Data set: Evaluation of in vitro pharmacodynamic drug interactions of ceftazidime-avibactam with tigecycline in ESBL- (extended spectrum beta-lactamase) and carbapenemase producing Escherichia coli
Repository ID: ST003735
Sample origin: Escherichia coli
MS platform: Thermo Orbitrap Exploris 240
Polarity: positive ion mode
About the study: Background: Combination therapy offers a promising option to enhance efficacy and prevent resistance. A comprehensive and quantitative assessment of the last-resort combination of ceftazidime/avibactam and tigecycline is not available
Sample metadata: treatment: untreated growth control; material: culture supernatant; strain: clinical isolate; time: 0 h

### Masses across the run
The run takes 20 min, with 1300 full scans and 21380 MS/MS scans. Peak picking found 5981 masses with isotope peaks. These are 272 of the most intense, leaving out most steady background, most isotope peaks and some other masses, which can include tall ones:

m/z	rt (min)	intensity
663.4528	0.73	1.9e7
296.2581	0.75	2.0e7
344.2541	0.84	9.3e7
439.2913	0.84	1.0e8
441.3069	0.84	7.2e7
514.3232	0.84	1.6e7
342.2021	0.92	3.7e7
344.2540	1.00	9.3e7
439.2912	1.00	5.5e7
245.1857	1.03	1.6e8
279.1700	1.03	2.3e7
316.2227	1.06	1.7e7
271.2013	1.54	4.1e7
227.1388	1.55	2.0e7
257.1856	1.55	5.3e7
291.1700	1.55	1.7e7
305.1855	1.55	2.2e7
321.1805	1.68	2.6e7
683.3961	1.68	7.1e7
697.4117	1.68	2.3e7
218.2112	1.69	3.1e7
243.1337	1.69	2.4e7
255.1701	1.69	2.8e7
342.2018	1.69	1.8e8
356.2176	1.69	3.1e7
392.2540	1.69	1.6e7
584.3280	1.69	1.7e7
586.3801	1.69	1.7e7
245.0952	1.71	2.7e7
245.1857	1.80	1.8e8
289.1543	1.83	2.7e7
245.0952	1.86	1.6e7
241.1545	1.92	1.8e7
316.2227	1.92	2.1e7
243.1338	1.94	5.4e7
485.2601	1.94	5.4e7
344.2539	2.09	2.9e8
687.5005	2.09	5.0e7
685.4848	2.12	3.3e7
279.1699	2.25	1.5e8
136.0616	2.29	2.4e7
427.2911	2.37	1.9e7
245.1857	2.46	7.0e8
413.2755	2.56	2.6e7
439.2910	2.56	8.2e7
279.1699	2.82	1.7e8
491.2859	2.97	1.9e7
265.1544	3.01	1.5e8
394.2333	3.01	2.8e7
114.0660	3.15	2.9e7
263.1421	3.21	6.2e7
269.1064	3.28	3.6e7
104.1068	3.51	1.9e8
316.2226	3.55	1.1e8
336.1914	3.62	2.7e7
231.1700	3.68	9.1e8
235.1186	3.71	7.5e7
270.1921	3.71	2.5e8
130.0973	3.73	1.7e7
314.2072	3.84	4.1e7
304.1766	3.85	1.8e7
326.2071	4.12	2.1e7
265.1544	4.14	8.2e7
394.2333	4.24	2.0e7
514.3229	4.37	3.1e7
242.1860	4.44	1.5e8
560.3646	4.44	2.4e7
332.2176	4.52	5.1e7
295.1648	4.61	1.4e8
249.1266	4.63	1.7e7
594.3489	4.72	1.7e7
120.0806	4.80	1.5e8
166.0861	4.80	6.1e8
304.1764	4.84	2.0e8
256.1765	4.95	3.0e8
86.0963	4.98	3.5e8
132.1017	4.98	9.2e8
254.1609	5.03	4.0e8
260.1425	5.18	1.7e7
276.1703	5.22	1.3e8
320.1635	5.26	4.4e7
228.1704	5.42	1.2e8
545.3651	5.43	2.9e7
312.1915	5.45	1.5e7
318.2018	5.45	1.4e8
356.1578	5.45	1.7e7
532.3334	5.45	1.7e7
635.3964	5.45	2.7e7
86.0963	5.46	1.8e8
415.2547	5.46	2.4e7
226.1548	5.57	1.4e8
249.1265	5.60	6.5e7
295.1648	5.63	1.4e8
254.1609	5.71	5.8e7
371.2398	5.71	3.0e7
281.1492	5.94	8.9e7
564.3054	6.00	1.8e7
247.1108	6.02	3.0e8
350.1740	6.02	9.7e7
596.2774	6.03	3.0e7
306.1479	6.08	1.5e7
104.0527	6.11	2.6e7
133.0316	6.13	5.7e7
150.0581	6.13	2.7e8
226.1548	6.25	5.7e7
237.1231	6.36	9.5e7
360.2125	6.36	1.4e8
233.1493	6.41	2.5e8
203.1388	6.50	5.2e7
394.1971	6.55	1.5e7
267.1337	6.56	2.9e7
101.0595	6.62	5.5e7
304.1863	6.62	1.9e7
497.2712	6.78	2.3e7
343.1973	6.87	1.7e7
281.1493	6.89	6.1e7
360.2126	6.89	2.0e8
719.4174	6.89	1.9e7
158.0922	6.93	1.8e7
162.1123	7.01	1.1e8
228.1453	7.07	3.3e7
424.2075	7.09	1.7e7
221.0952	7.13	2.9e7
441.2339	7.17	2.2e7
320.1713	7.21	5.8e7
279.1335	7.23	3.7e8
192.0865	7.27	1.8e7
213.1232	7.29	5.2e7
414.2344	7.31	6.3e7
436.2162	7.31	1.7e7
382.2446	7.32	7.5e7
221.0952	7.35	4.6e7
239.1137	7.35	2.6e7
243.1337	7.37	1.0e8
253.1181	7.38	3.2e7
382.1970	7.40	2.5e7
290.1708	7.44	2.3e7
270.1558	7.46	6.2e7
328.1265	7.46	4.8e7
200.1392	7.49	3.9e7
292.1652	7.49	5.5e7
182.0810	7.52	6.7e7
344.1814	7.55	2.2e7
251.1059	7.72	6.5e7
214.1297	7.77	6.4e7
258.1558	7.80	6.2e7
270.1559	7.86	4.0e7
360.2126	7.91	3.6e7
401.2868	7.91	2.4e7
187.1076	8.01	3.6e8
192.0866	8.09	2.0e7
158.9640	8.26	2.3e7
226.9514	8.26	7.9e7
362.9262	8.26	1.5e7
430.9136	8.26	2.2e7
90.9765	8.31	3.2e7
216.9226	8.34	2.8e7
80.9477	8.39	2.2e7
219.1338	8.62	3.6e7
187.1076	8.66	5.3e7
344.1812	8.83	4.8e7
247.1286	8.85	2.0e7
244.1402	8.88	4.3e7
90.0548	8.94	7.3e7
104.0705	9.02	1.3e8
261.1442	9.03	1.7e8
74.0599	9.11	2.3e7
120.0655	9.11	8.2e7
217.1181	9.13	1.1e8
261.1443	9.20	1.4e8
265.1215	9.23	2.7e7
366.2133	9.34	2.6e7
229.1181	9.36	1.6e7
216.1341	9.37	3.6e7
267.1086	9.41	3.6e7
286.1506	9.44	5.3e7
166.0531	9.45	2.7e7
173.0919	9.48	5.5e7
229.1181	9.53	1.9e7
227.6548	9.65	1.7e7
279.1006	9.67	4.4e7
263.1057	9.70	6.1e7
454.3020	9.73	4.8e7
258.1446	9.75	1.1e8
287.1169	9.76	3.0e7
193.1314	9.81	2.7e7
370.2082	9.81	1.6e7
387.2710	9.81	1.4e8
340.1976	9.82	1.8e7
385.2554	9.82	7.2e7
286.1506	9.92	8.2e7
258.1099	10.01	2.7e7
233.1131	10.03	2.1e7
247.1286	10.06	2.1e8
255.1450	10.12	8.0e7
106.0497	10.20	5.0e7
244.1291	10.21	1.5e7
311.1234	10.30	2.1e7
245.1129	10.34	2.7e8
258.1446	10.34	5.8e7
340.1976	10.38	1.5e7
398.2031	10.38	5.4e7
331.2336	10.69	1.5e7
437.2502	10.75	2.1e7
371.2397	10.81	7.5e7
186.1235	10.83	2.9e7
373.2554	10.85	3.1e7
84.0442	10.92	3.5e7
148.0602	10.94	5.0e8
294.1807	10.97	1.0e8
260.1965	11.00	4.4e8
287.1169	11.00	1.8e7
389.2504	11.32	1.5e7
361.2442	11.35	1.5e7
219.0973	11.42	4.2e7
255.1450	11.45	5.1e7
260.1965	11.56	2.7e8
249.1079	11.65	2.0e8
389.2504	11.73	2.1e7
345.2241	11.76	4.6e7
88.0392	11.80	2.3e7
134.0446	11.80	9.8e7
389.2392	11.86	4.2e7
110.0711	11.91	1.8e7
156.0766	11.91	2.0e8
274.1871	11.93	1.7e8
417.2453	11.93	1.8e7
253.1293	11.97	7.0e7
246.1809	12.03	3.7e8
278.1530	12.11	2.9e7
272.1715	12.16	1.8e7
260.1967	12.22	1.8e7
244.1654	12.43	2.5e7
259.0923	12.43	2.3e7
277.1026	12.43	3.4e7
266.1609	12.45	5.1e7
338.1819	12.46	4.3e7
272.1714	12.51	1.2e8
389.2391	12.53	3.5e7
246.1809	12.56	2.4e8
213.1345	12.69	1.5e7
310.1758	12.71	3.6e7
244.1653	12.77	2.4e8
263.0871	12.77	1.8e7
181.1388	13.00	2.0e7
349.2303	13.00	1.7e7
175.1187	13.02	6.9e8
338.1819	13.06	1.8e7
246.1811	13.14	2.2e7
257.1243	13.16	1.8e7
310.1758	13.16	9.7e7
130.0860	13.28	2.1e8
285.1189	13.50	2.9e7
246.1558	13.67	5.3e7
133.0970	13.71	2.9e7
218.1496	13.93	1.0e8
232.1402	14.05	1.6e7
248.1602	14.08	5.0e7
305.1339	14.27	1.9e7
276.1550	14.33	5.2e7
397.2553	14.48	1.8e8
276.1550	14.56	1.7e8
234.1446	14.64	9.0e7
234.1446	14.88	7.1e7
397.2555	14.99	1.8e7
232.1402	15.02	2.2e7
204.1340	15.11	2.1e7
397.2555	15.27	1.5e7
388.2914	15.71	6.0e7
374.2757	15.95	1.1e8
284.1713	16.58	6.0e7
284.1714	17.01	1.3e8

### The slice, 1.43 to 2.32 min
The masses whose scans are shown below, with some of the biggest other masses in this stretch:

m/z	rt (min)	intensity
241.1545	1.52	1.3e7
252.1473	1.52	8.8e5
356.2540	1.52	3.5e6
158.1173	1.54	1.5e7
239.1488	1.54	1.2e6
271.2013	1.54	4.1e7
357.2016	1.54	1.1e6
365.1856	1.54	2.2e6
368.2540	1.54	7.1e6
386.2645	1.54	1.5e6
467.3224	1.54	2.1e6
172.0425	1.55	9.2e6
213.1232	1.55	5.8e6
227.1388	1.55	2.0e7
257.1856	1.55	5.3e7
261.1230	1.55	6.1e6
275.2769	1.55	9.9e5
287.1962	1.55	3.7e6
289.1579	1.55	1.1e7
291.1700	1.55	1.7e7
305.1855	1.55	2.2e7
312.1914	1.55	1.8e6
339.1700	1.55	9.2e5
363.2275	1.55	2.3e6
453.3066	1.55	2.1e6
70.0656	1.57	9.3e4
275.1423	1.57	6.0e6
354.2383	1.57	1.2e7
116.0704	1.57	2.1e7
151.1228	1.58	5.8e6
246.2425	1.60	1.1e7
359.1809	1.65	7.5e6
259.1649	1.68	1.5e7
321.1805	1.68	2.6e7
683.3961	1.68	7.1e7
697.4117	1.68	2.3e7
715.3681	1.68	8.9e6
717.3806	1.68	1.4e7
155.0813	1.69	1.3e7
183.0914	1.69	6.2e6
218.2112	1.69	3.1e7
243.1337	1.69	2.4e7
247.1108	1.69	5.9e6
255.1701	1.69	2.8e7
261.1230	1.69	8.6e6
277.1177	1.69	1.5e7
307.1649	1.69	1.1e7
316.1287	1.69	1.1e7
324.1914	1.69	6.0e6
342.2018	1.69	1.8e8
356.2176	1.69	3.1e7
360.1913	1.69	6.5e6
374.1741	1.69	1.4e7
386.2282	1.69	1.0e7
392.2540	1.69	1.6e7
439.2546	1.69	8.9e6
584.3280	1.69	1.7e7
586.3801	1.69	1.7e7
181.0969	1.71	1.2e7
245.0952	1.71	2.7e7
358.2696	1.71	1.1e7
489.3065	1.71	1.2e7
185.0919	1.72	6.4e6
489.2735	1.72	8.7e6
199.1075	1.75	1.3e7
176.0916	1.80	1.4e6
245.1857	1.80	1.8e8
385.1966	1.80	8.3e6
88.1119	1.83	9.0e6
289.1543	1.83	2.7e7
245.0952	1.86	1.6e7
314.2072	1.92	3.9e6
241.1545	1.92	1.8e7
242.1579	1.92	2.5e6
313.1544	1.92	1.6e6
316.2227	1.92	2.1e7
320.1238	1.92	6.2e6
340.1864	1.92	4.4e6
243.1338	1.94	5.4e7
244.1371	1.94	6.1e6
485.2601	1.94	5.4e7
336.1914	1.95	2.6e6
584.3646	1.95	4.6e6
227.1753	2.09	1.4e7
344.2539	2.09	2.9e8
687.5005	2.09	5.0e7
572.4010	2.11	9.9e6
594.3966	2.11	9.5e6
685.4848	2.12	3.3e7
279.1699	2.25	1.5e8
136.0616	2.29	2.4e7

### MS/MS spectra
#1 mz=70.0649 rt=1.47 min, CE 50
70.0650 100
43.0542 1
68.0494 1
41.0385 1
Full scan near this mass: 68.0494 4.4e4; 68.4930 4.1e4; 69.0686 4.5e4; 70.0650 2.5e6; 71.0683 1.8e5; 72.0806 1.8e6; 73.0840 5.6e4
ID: Composition C4H8N+; not identified further. Confidence 0.99.
Peaks:
- 41.0385: C3H5+
- 43.0542: C3H7+
- 70.0650: C4H8N+ precursor

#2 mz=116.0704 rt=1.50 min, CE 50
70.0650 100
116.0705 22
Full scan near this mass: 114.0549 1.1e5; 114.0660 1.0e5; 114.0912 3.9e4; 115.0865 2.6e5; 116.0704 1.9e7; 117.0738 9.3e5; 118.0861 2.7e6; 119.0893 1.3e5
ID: C5H9NO2, seen as [M+H]+; assigned to Proline, O=C(O)C1CCCN1. Confidence 0.90. Class: Carboxylic acids and derivatives. This scan alone may not settle the call.
Ranked candidates for C5H9NO2 [M+H]+:
- Proline, O=C(O)C1CCCN1, p=0.90
- none of these, p=0.10
Peaks:
- 70.0650: C4H8N+ pyrrolinium (proline/pyrrolidine immonium)
- 116.0705: C5H10NO2+ precursor

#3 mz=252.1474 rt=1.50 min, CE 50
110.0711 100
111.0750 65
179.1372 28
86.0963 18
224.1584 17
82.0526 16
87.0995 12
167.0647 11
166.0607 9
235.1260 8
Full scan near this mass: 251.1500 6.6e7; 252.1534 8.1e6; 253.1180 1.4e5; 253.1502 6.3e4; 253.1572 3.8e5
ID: By mass alone: 110.0711 C5H8N3+, 86.0963 C5H12N+. Often a marker: 110.0711 (histidine immonium), 86.0963 (leucine or isoleucine immonium); isomers are possible. The spectrum may be mixed.

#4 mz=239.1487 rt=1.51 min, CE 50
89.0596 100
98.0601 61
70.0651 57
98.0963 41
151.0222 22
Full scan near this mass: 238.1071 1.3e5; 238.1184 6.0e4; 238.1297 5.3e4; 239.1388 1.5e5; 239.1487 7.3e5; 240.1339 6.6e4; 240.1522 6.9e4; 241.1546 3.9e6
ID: By mass alone: 98.0963 C6H12N+, 98.0601 C5H8NO+, 89.0596 C4H9O2+, 70.0651 C4H8N+. Often a marker: 89.0596 (polyethylene glycol unit), 70.0651 (proline immonium); isomers are possible.

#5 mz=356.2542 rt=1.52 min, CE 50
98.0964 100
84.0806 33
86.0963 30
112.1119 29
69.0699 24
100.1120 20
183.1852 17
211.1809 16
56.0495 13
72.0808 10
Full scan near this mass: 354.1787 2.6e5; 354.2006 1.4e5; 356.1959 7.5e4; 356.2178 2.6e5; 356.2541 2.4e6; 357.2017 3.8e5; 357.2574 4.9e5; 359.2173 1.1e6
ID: C18H34N3O4+; most likely C18H33N3O4 as [M+H]+. No structure assigned. Confidence 0.87. Class: Carboxylic acids and derivatives.
Peaks:
- 56.0495: C3H6N+
- 69.0699: C5H9+
- 72.0808: C4H10N+
- 84.0806: C5H10N+
- 86.0963: C5H12N+
- 98.0964: C6H12N+
- 100.1120: C6H14N+
- 112.1119: C7H14N+
- 183.1852: C11H23N2+
- 211.1809: C12H23N2O+

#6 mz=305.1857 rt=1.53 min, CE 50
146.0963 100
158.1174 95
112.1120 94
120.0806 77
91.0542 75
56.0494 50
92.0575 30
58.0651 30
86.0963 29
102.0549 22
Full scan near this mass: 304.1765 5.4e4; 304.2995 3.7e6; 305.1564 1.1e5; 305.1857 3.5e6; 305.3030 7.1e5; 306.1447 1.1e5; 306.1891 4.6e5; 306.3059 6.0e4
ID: Tentative composition C17H25N2O3+. Confidence 0.78. Class: Carboxylic acids and derivatives.
Ranked candidates:
- Ethylaminobenzylmethylcarbonyl group, CCCCC(C(=O)O)N1CCNC(Cc2ccccc2)C1=O as [M+H]+, p=0.22
- CC(C)CC(NCCNC(Cc1ccccc1)C(=O)O)C(=O)O as [M+H-H2O]+ (in silico), p=0.04
- none of these, p=0.74
Peaks:
- 56.0494: C3H6N+
- 58.0651: C3H8N+
- 86.0963: C5H12N+
- 91.0542: C7H7+
- 102.0549: C4H8NO2+
- 112.1120: C7H14N+
- 120.0806: C8H10N+
- 146.0963: C10H12N+
- 158.1174: C8H16NO2+

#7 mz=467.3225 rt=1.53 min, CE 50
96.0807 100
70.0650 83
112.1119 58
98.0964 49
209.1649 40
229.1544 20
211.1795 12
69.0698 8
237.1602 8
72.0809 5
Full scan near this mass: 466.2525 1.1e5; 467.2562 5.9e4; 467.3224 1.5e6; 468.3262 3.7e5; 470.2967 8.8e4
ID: Candidate ion formulas, none certain: C24H43N4O5+ 0.90. The first would be C24H42N4O5 as [M+H]+. Under C24H43N4O5+: peaks explained: 237.1602 C13H21N2O2+, 229.1544 C11H21N2O3+, 211.1795 C12H23N2O+, 209.1649 C12H21N2O+, 112.1119 C7H14N+, 98.0964 C6H12N+, 96.0807 C6H10N+, 72.0809 C4H10N+, 70.0650 C4H8N+, 69.0698 C5H9+.

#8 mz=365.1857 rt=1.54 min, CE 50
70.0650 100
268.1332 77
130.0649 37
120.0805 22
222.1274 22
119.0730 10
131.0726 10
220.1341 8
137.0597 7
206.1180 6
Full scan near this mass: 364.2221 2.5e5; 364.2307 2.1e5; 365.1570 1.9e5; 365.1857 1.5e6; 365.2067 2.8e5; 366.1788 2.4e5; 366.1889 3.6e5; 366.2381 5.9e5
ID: C22H25N2O3+; most likely C22H24N2O3 as [M+H]+. No structure assigned. Confidence 0.76. Class: Carboxylic acids and derivatives.
Peaks:
- 70.0650: C4H8N+
- 119.0730: C8H9N+•
- 120.0805: C8H10N+
- 130.0649: C9H8N+
- 131.0726: C9H9N+•
- 137.0597: C8H9O2+
- 206.1180: C12H16NO2+
- 222.1274: C16H16N+
- 268.1332: C17H18NO2+

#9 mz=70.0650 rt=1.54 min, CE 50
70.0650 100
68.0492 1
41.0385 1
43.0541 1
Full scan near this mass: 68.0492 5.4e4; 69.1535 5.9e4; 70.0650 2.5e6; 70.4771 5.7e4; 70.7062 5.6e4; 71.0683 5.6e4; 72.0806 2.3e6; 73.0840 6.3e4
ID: Composition C4H8N+; not identified further. May be an in-source fragment. Confidence 0.99.
Peaks:
- 41.0385: C3H5+
- 43.0541: C3H7+
- 70.0650: C4H8N+ precursor

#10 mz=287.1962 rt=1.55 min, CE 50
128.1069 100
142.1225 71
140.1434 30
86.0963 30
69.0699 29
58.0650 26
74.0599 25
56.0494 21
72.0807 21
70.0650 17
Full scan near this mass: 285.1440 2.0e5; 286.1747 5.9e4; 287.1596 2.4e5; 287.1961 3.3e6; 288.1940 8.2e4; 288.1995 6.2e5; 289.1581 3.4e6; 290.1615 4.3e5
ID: C14H27N2O4+; most likely C14H26N2O4 as [M+H]+. No structure assigned. Confidence 0.82. Class: Carboxylic acids and derivatives.
Peaks:
- 56.0494: C3H6N+
- 58.0650: C3H8N+
- 69.0699: C5H9+
- 70.0650: C4H8N+
- 72.0807: C4H10N+
- 74.0599: C3H8NO+
- 86.0963: C5H12N+
- 128.1069: C7H14NO+
- 140.1434: C9H18N+
- 142.1225: C8H16NO+

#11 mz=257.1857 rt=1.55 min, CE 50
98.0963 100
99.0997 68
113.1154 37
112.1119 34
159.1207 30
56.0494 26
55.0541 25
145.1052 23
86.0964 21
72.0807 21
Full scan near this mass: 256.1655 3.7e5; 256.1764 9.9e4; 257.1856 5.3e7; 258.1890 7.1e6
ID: C13H25N2O3+; most likely C13H24N2O3 as [M+H]+. No structure assigned. Confidence 0.77. Class: Carboxylic acids and derivatives.
Peaks:
- 55.0541: C4H7+
- 56.0494: C3H6N+
- 72.0807: C4H10N+
- 86.0964: C5H12N+
- 98.0963: C6H12N+
- 112.1119: C7H14N+

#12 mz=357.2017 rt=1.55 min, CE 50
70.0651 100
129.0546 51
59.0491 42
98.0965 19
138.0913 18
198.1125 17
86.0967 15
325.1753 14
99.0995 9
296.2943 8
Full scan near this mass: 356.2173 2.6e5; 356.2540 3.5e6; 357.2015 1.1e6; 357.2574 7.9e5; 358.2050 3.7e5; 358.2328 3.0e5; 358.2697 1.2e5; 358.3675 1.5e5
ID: C17H29N2O6+; most likely C17H28N2O6 as [M+H]+. No structure assigned. Confidence 0.96. Class: Carboxylic acids and derivatives.
Peaks:
- 59.0491: C3H7O+
- 70.0651: C4H8N+
- 86.0967: C5H12N+
- 98.0965: C6H12N+
- 129.0546: C6H9O3+
- 138.0913: C8H12NO+
- 198.1125: C10H16NO3+
- 325.1753: C16H25N2O5+

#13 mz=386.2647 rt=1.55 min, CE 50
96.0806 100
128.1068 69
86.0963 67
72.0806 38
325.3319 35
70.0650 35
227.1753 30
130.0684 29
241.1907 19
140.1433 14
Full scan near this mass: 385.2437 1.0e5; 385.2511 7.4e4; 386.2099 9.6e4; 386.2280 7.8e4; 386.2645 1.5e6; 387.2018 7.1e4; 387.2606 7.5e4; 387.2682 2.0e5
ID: Tentative composition C19H36N3O5+. Confidence 0.58.
Peaks:
- 70.0650: C4H8N+
- 72.0806: C4H10N+
- 86.0963: C5H12N+
- 96.0806: C6H10N+
- 128.1068: C7H14NO+
- 140.1433: C9H18N+
- 227.1753: C12H23N2O2+
- 241.1907: C13H25N2O2+

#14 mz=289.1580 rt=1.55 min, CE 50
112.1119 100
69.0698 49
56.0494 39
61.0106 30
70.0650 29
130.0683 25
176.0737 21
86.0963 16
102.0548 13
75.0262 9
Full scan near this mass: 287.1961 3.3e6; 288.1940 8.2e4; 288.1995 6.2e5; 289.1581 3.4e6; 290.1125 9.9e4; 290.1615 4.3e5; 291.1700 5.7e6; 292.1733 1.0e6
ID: C13H25N2O3S+; most likely C13H24N2O3S as [M+H]+. No structure assigned. Confidence 0.79. Class: Carboxylic acids and derivatives.
Peaks:
- 56.0494: C3H6N+
- 61.0106: C2H5S+
- 69.0698: C5H9+
- 70.0650: C4H8N+
- 75.0262: C3H7S+
- 86.0963: C5H12N+
- 102.0548: C4H8NO2+
- 112.1119: C7H14N+
- 130.0683: C6H12NS+
- 176.0737: C7H14NO2S+

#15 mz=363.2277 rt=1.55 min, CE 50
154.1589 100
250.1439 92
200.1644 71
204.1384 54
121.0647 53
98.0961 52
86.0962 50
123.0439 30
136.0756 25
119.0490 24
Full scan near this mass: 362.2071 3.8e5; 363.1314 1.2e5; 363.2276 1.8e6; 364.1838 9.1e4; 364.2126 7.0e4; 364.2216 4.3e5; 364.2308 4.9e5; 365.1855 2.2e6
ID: C20H31N2O4+; most likely C20H30N2O4 as [M+H]+. No structure assigned. Confidence 0.84. Class: Carboxylic acids and derivatives.
Ranked candidates for C20H30N2O4 [M+H]+:
- CC(C)CC1NC(CC(C)C)N(C(Cc2ccc(O)cc2)C(=O)O)C1=O (in silico), p=0.09
- CCC(C)C1NC(CC(C)C)N(C(Cc2ccc(O)cc2)C(=O)O)C1=O (in silico), p=0.03
- none of these, p=0.88
Peaks:
- 86.0962: C5H12N+
- 98.0961: C6H12N+
- 119.0490: C8H7O+
- 121.0647: C8H9O+
- 123.0439: C7H7O2+
- 136.0756: C8H10NO+
- 154.1589: C10H20N+
- 200.1644: C11H22NO2+
- 204.1384: C13H18NO+
- 250.1439: C14H20NO3+

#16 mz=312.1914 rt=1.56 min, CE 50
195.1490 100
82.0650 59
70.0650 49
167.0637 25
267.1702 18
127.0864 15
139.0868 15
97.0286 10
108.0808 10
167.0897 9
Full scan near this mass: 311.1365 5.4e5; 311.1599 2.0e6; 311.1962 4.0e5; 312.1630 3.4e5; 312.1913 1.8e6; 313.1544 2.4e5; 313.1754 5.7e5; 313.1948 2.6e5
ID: Tentative composition C15H26N3O4+. Confidence 0.53.
Peaks:
- 70.0650: C4H8N+
- 82.0650: C5H8N+
- 97.0286: C5H5O2+
- 108.0808: C7H10N+
- 127.0864: C6H11N2O+
- 139.0868: C7H11N2O+
- 195.1490: C11H19N2O+
- 267.1702: C14H23N2O3+

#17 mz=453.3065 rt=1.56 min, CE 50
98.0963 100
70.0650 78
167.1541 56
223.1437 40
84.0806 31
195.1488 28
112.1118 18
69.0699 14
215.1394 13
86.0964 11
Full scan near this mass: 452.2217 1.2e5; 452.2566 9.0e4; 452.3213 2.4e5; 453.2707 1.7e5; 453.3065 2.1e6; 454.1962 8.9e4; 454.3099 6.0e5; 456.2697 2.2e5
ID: Tentative composition C23H41N4O5+. Confidence 0.69.
Peaks:
- 69.0699: C5H9+
- 70.0650: C4H8N+
- 84.0806: C5H10N+
- 86.0964: C5H12N+
- 98.0963: C6H12N+
- 112.1118: C7H14N+
- 167.1541: C10H19N2+
- 195.1488: C11H19N2O+
- 215.1394: C10H19N2O3+
- 223.1437: C12H19N2O2+

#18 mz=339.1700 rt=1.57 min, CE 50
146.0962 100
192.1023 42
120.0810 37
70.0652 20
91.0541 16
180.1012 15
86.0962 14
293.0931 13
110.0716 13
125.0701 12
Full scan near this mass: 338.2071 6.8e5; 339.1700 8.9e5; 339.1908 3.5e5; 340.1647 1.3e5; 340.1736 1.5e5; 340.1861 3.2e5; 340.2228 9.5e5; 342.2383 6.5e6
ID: Tentative composition C20H23N2O3+. Confidence 0.58.
Peaks:
- 70.0652: C4H8N+
- 86.0962: C5H12N+
- 91.0541: C7H7+
- 120.0810: C8H10N+
- 125.0701: C6H9N2O+
- 146.0962: C10H12N+
- 180.1012: C10H14NO2+
- 192.1023: C11H14NO2+

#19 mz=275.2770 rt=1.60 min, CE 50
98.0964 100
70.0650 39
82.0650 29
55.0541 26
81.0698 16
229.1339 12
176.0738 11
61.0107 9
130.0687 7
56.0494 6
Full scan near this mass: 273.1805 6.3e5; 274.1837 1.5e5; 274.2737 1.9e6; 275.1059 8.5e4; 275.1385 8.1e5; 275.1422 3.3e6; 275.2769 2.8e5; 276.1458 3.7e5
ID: Composition C16H36NO2+; not identified further. What was isolated is the M+1 isotope of that ion. Confidence 0.93. The spectrum may be mixed.

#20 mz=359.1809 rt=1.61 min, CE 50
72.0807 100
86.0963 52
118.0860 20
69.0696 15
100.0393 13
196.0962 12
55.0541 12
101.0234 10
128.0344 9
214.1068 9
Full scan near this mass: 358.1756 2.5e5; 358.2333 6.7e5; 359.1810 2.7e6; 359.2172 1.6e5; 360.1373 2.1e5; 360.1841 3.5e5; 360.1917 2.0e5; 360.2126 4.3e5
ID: C16H27N2O7+; most likely C16H26N2O7 as [M+H]+. No structure assigned. Confidence 0.98.
Ranked candidates for C16H26N2O7 [M+H]+:
- CCC(C)C(NC(=O)C(=O)CCC(=O)O)C(=O)NC(C(=O)O)C(C)C (in silico), p=0.22
- none of these, p=0.78
Peaks:
- 55.0541: C4H7+
- 69.0696: C5H9+
- 72.0807: C4H10N+
- 86.0963: C5H12N+
- 100.0393: C4H6NO2+
- 101.0234: C4H5O3+
- 118.0860: C5H12NO2+
- 128.0344: C5H6NO3+
- 196.0962: C10H14NO3+
- 214.1068: C10H16NO4+

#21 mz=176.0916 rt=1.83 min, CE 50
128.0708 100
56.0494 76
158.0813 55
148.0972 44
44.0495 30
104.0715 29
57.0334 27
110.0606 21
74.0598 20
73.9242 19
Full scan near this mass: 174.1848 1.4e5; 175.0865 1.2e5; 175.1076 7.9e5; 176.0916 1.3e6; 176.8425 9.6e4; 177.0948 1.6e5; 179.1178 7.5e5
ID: C7H14NO4+; most likely C7H13NO4 as [M+H]+. No structure assigned. Confidence 0.88.
Peaks:
- 44.0495: C2H6N+
- 56.0494: C3H6N+
- 57.0334: C3H5O+
- 74.0598: C3H8NO+
- 104.0715: C4H10NO2+
- 110.0606: C6H8NO+
- 128.0708: C6H10NO2+
- 148.0972: C6H14NO3+
- 158.0813: C7H12NO3+

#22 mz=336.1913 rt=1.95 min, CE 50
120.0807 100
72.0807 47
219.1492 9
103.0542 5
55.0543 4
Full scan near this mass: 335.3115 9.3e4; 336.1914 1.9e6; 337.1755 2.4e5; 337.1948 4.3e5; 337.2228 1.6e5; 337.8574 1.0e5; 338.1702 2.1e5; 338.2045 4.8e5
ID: C17H26N3O4+; most likely C17H25N3O4 as [M+H]+. No structure assigned. Confidence 1.00.
Peaks:
- 55.0543: C4H7+
- 72.0807: C4H10N+
- 103.0542: C8H7+
- 120.0807: C8H10N+
- 219.1492: C13H19N2O+

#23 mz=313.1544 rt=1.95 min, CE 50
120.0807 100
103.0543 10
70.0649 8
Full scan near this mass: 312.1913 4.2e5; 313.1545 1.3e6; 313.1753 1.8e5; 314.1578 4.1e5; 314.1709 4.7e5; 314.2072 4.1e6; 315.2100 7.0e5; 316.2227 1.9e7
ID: Likely Phe-Phe, NC(Cc1ccccc1)C(=O)NC(Cc1ccccc1)C(=O)O or a close isomer (C18H20N2O3, [M+H]+). Confidence 0.82. Class: Carboxylic acids and derivatives.
Peaks:
- 70.0649: C4H8N+
- 103.0543: C8H7+
- 120.0807: C8H10N+

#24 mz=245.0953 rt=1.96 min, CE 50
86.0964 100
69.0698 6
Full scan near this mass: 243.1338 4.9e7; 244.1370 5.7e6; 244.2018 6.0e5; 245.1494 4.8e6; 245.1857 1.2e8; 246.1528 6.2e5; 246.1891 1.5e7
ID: C10H17N2O3S+; most likely C10H16N2O3S as [M+H]+. No structure assigned. Confidence 0.76. Class: Carboxylic acids and derivatives. The spectrum may be mixed.
Ranked candidates for C10H16N2O3S [M+H]+:
- Cyclo(L-Pro-OMet), C[S+]([O-])CCC1NC(=O)C2CCCN2C1=O, p=0.15
- none of these, p=0.85
Peaks:
- 69.0698: C5H9+
- 86.0964: C5H12N+

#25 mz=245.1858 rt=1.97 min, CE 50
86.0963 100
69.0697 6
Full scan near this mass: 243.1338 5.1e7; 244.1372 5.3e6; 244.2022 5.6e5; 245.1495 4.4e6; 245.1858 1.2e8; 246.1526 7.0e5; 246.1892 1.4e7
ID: C12H25N2O3+; most likely C12H24N2O3 as [M+H]+. No structure assigned. Confidence 1.00.
Ranked candidates for C12H24N2O3 [M+H]+:
- Isoleucylisoleucine, CCC(C)C(N)C(=O)NC(C(=O)O)C(C)CC, p=0.06
- Leucylleucine, CC(C)CC(N)C(=O)NC(CC(C)C)C(=O)O, p=0.05
- H-Leu-Ile-OH, CCC(C)C(NC(=O)C(N)CC(C)C)C(=O)O, p=0.05
- H-Ile-Leu-OH, CCC(C)C(N)C(=O)NC(CC(C)C)C(=O)O, p=0.04
- none of these, p=0.80
Peaks:
- 69.0697: C5H9+
- 86.0963: C5H12N+

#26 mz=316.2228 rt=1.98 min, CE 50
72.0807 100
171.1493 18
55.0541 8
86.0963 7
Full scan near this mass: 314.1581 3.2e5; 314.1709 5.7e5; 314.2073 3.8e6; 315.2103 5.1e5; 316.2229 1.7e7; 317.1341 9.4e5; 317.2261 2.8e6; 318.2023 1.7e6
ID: Likely CC(C)C(N)C(=O)NC(C(=O)NC(C(=O)O)C(C)C)C(C)C or a close isomer (C15H29N3O4, [M+H]+). Confidence 0.77. Class: Polypeptides.
Peaks:
- 55.0541: C4H7+
- 72.0807: C4H10N+
- 86.0963: C5H12N+
- 171.1493: C9H19N2O+

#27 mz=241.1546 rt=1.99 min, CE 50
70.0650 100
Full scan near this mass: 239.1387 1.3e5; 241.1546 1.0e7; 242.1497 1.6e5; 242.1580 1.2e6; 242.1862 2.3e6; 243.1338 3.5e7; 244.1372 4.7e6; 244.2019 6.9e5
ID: C12H21N2O3+; most likely C12H20N2O3 as [M+H]+. No structure assigned. Confidence 0.74. Class: Carboxylic acids and derivatives.
Ranked candidates for C12H20N2O3 [M+H]+:
- O=C(NC1(C(=O)O)CCCCC1)C1CCCN1, p=0.41
- none of these, p=0.59
Peaks:
- 70.0650: C4H8N+

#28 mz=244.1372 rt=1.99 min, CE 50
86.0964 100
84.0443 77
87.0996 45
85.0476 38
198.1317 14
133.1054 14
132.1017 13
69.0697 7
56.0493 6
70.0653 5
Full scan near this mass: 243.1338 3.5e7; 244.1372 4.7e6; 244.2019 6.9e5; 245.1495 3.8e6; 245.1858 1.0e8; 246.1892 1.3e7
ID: Composition C11H19N2O4+; not identified further. What was isolated is the M+1 isotope of that ion. Confidence 0.93.

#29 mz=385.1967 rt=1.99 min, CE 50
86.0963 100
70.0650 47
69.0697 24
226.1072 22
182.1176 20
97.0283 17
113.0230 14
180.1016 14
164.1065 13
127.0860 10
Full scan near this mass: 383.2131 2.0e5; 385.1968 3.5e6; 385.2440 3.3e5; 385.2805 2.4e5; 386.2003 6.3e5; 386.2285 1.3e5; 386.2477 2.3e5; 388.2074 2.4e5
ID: Losses from the precursor: C8H13NO5 to 182.1176. Candidate ion formulas, none certain: C18H29N2O7+ 0.82. The first would be C18H28N2O7 as [M+H]+. Under C18H29N2O7+: peaks explained: 226.1072 C11H16NO4+, 182.1176 C10H16NO2+, 180.1016 C10H14NO2+, 164.1065 C10H14NO+, 127.0860 C6H11N2O+, 113.0230 C5H5O3+, 97.0283 C5H5O2+, 86.0963 C5H12N+, 70.0650 C4H8N+, 69.0697 C5H9+.

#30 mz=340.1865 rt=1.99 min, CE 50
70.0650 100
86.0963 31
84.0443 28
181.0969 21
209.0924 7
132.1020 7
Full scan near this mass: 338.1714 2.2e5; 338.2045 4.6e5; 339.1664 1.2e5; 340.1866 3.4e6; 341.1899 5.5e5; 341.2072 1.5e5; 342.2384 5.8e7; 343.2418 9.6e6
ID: [M+H]+ of C16H25N3O5; a weak lead is CCC(C)C(NC(=O)C1CCC(=O)N1)C(=O)N1CCCC1C(=O)O or something close to it. Confidence 0.51.
Ranked candidates for C16H25N3O5 [M+H]+:
- CCC(C)C(NC(=O)C1CCC(=O)N1)C(=O)N1CCCC1C(=O)O, p=0.06
- CC(C)CC(NC(=O)C1CCCN1C(=O)C1CCC(=O)N1)C(=O)O (in silico), p=0.03
- CCC(C)C(NC(=O)C1CCCN1C(=O)C1CCC(=O)N1)C(=O)O (in silico), p=0.03
- none of these, p=0.88
Peaks:
- 70.0650: C4H8N+
- 84.0443: C4H6NO+
- 86.0963: C5H12N+
- 132.1020: C6H14NO2+
- 181.0969: C9H13N2O2+
- 209.0924: C10H13N2O3+

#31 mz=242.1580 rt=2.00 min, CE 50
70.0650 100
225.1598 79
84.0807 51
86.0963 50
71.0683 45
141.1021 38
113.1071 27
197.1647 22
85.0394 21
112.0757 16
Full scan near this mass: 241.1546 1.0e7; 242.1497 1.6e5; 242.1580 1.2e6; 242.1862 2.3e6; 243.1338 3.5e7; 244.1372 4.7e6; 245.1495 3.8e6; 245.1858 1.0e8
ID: Tentative composition C12H21N2O3+. What was isolated is the M+1 isotope of that ion. Confidence 0.83. The spectrum may be mixed.

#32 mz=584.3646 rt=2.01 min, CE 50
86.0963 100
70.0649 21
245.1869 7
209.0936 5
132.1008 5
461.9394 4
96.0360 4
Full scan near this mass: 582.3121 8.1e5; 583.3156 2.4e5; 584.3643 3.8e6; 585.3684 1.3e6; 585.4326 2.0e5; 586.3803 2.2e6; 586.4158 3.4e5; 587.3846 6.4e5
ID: Tentative composition C28H50N5O8+. Confidence 0.59.
Peaks:
- 70.0649: C4H8N+
- 86.0963: C5H12N+

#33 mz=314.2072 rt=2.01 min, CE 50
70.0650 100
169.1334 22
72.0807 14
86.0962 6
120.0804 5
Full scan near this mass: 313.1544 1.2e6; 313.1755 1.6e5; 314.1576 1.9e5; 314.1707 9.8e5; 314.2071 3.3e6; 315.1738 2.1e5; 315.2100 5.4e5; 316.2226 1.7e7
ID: [M+H]+ of C15H27N3O4; a weak lead is Pro-Val-Val, CC(C)C(NC(=O)C(NC(=O)C1CCCN1)C(C)C)C(=O)O or something close to it. Confidence 0.67.
Peaks:
- 70.0650: C4H8N+
- 72.0807: C4H10N+
- 86.0962: C5H12N+
- 120.0804: C8H10N+
- 169.1334: C9H17N2O+

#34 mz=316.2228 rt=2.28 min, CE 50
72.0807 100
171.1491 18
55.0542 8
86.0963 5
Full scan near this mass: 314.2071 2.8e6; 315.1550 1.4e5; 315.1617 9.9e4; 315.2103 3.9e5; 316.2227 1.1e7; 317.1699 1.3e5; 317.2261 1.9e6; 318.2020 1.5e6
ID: Likely CC(C)C(N)C(=O)NC(C(=O)NC(C(=O)O)C(C)C)C(C)C or a close isomer (C15H29N3O4, [M+H]+). Confidence 0.77. Class: Polypeptides.
Peaks:
- 55.0542: C4H7+
- 72.0807: C4H10N+
- 86.0963: C5H12N+
- 171.1491: C9H19N2O+

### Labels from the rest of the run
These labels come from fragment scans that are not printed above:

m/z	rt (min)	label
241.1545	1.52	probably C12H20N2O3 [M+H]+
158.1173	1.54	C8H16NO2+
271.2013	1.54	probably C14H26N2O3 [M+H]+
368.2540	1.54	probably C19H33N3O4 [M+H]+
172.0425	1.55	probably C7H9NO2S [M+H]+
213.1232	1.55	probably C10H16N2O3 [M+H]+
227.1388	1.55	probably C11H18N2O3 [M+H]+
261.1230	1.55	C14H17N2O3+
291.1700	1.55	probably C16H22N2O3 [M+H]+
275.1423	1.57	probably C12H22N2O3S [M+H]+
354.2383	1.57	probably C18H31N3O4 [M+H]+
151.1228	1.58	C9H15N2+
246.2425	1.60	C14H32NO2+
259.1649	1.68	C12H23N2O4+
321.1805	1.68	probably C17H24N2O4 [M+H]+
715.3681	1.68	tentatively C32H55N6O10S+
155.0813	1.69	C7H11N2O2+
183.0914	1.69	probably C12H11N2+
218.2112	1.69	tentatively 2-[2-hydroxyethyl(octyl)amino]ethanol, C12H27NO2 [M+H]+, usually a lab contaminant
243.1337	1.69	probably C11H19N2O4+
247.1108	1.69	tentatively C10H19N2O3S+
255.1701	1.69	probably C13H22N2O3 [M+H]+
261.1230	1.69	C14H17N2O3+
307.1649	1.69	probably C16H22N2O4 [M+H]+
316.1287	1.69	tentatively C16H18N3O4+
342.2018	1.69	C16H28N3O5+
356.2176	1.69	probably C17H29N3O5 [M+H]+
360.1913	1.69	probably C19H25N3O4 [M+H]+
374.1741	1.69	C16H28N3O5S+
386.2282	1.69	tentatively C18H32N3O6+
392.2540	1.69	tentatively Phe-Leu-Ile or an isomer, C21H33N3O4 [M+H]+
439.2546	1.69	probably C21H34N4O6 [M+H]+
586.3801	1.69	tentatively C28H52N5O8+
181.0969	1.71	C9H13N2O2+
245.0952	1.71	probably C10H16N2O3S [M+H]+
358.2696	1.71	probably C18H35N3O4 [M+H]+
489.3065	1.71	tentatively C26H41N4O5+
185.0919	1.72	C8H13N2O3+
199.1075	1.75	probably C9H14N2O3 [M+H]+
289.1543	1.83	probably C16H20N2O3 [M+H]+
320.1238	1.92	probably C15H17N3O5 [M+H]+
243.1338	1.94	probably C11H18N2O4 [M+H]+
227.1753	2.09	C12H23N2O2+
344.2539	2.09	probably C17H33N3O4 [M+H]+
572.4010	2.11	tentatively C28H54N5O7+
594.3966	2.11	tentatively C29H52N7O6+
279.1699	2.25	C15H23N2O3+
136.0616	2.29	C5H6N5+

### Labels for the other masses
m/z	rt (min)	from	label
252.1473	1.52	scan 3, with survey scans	probably an isotope peak of 251.1499
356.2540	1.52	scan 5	probably C18H33N3O4 [M+H]+
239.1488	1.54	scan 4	no label
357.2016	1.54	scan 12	probably C17H28N2O6 [M+H]+
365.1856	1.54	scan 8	probably C22H24N2O3 [M+H]+
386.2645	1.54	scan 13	tentatively C19H36N3O5+
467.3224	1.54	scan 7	no label
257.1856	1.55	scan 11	probably C13H24N2O3 [M+H]+
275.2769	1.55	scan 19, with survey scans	probably an isotope peak of 274.2738
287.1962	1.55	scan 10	probably C14H26N2O4 [M+H]+
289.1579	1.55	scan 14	probably C13H24N2O3S [M+H]+
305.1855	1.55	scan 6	tentatively C17H25N2O3+
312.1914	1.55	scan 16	tentatively C15H26N3O4+
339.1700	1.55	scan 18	tentatively C20H23N2O3+
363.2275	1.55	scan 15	probably C20H30N2O4 [M+H]+
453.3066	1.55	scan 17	tentatively C23H41N4O5+
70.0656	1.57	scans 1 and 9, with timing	C4H8N+, probably an in-source fragment of the molecule that gives 289.1579 (C13H24N2O3S)
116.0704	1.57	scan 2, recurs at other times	likely Proline, C5H9NO2 [M+H]+ (perhaps background, or a peak's tail)
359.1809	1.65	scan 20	probably C16H26N2O7 [M+H]+
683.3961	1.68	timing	probably [2M+H]+ of the molecule that gives 342.2018 (C16H27N3O5)
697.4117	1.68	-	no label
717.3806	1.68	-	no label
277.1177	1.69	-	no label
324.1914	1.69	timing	probably [M+H-H2O]+ of the molecule that gives 342.2018 (C16H27N3O5)
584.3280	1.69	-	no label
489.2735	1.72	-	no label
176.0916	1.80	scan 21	probably C7H13NO4 [M+H]+
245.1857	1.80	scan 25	probably C12H24N2O3 [M+H]+
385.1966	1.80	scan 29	no label
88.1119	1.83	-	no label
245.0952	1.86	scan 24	probably C10H16N2O3S [M+H]+ (the spectrum may be mixed)
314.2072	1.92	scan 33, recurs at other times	tentatively Pro-Val-Val or an isomer, C15H27N3O4 [M+H]+ (perhaps background, or a peak's tail)
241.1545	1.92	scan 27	probably C12H20N2O3 [M+H]+
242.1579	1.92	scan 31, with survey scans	probably an isotope peak of 241.1545
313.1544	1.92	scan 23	likely Phe-Phe or an isomer, C18H20N2O3 [M+H]+
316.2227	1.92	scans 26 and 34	likely CC(C)C(N)C(=O)NC(C(=O)NC(C(=O)O)C(C)C)C(C)C or an isomer, C15H29N3O4 [M+H]+
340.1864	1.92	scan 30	tentatively CCC(C)C(NC(=O)C1CCC(=O)N1)C(=O)N1CCCC1C(=O)O or an isomer, C16H25N3O5 [M+H]+
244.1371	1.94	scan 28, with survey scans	probably an isotope peak of 243.1338
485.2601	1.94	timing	probably [2M+H]+ of the molecule that gives 243.1338 (C11H18N2O4)
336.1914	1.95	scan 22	probably C17H25N3O4 [M+H]+
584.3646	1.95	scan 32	tentatively C28H50N5O8+
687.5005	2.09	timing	probably [2M+H]+ of the molecule that gives 344.2539 (C17H33N3O4)
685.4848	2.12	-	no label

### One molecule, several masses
- At 1.55 min, 2 masses probably come from one molecule, C13H24N2O3S: 289.1579 [M+H]+ and 70.0656 fragment.
- At 1.69 min, 3 masses probably come from one molecule, C16H27N3O5: 342.2018 [M+H]+, 324.1914 [M+H-H2O]+ and 683.3961 [2M+H]+.
- At 1.94 min, 2 masses probably come from one molecule, C11H18N2O4: 243.1338 [M+H]+ and 485.2601 [2M+H]+.
- At 2.09 min, 2 masses probably come from one molecule, C17H33N3O4: 344.2539 [M+H]+ and 687.5005 [2M+H]+.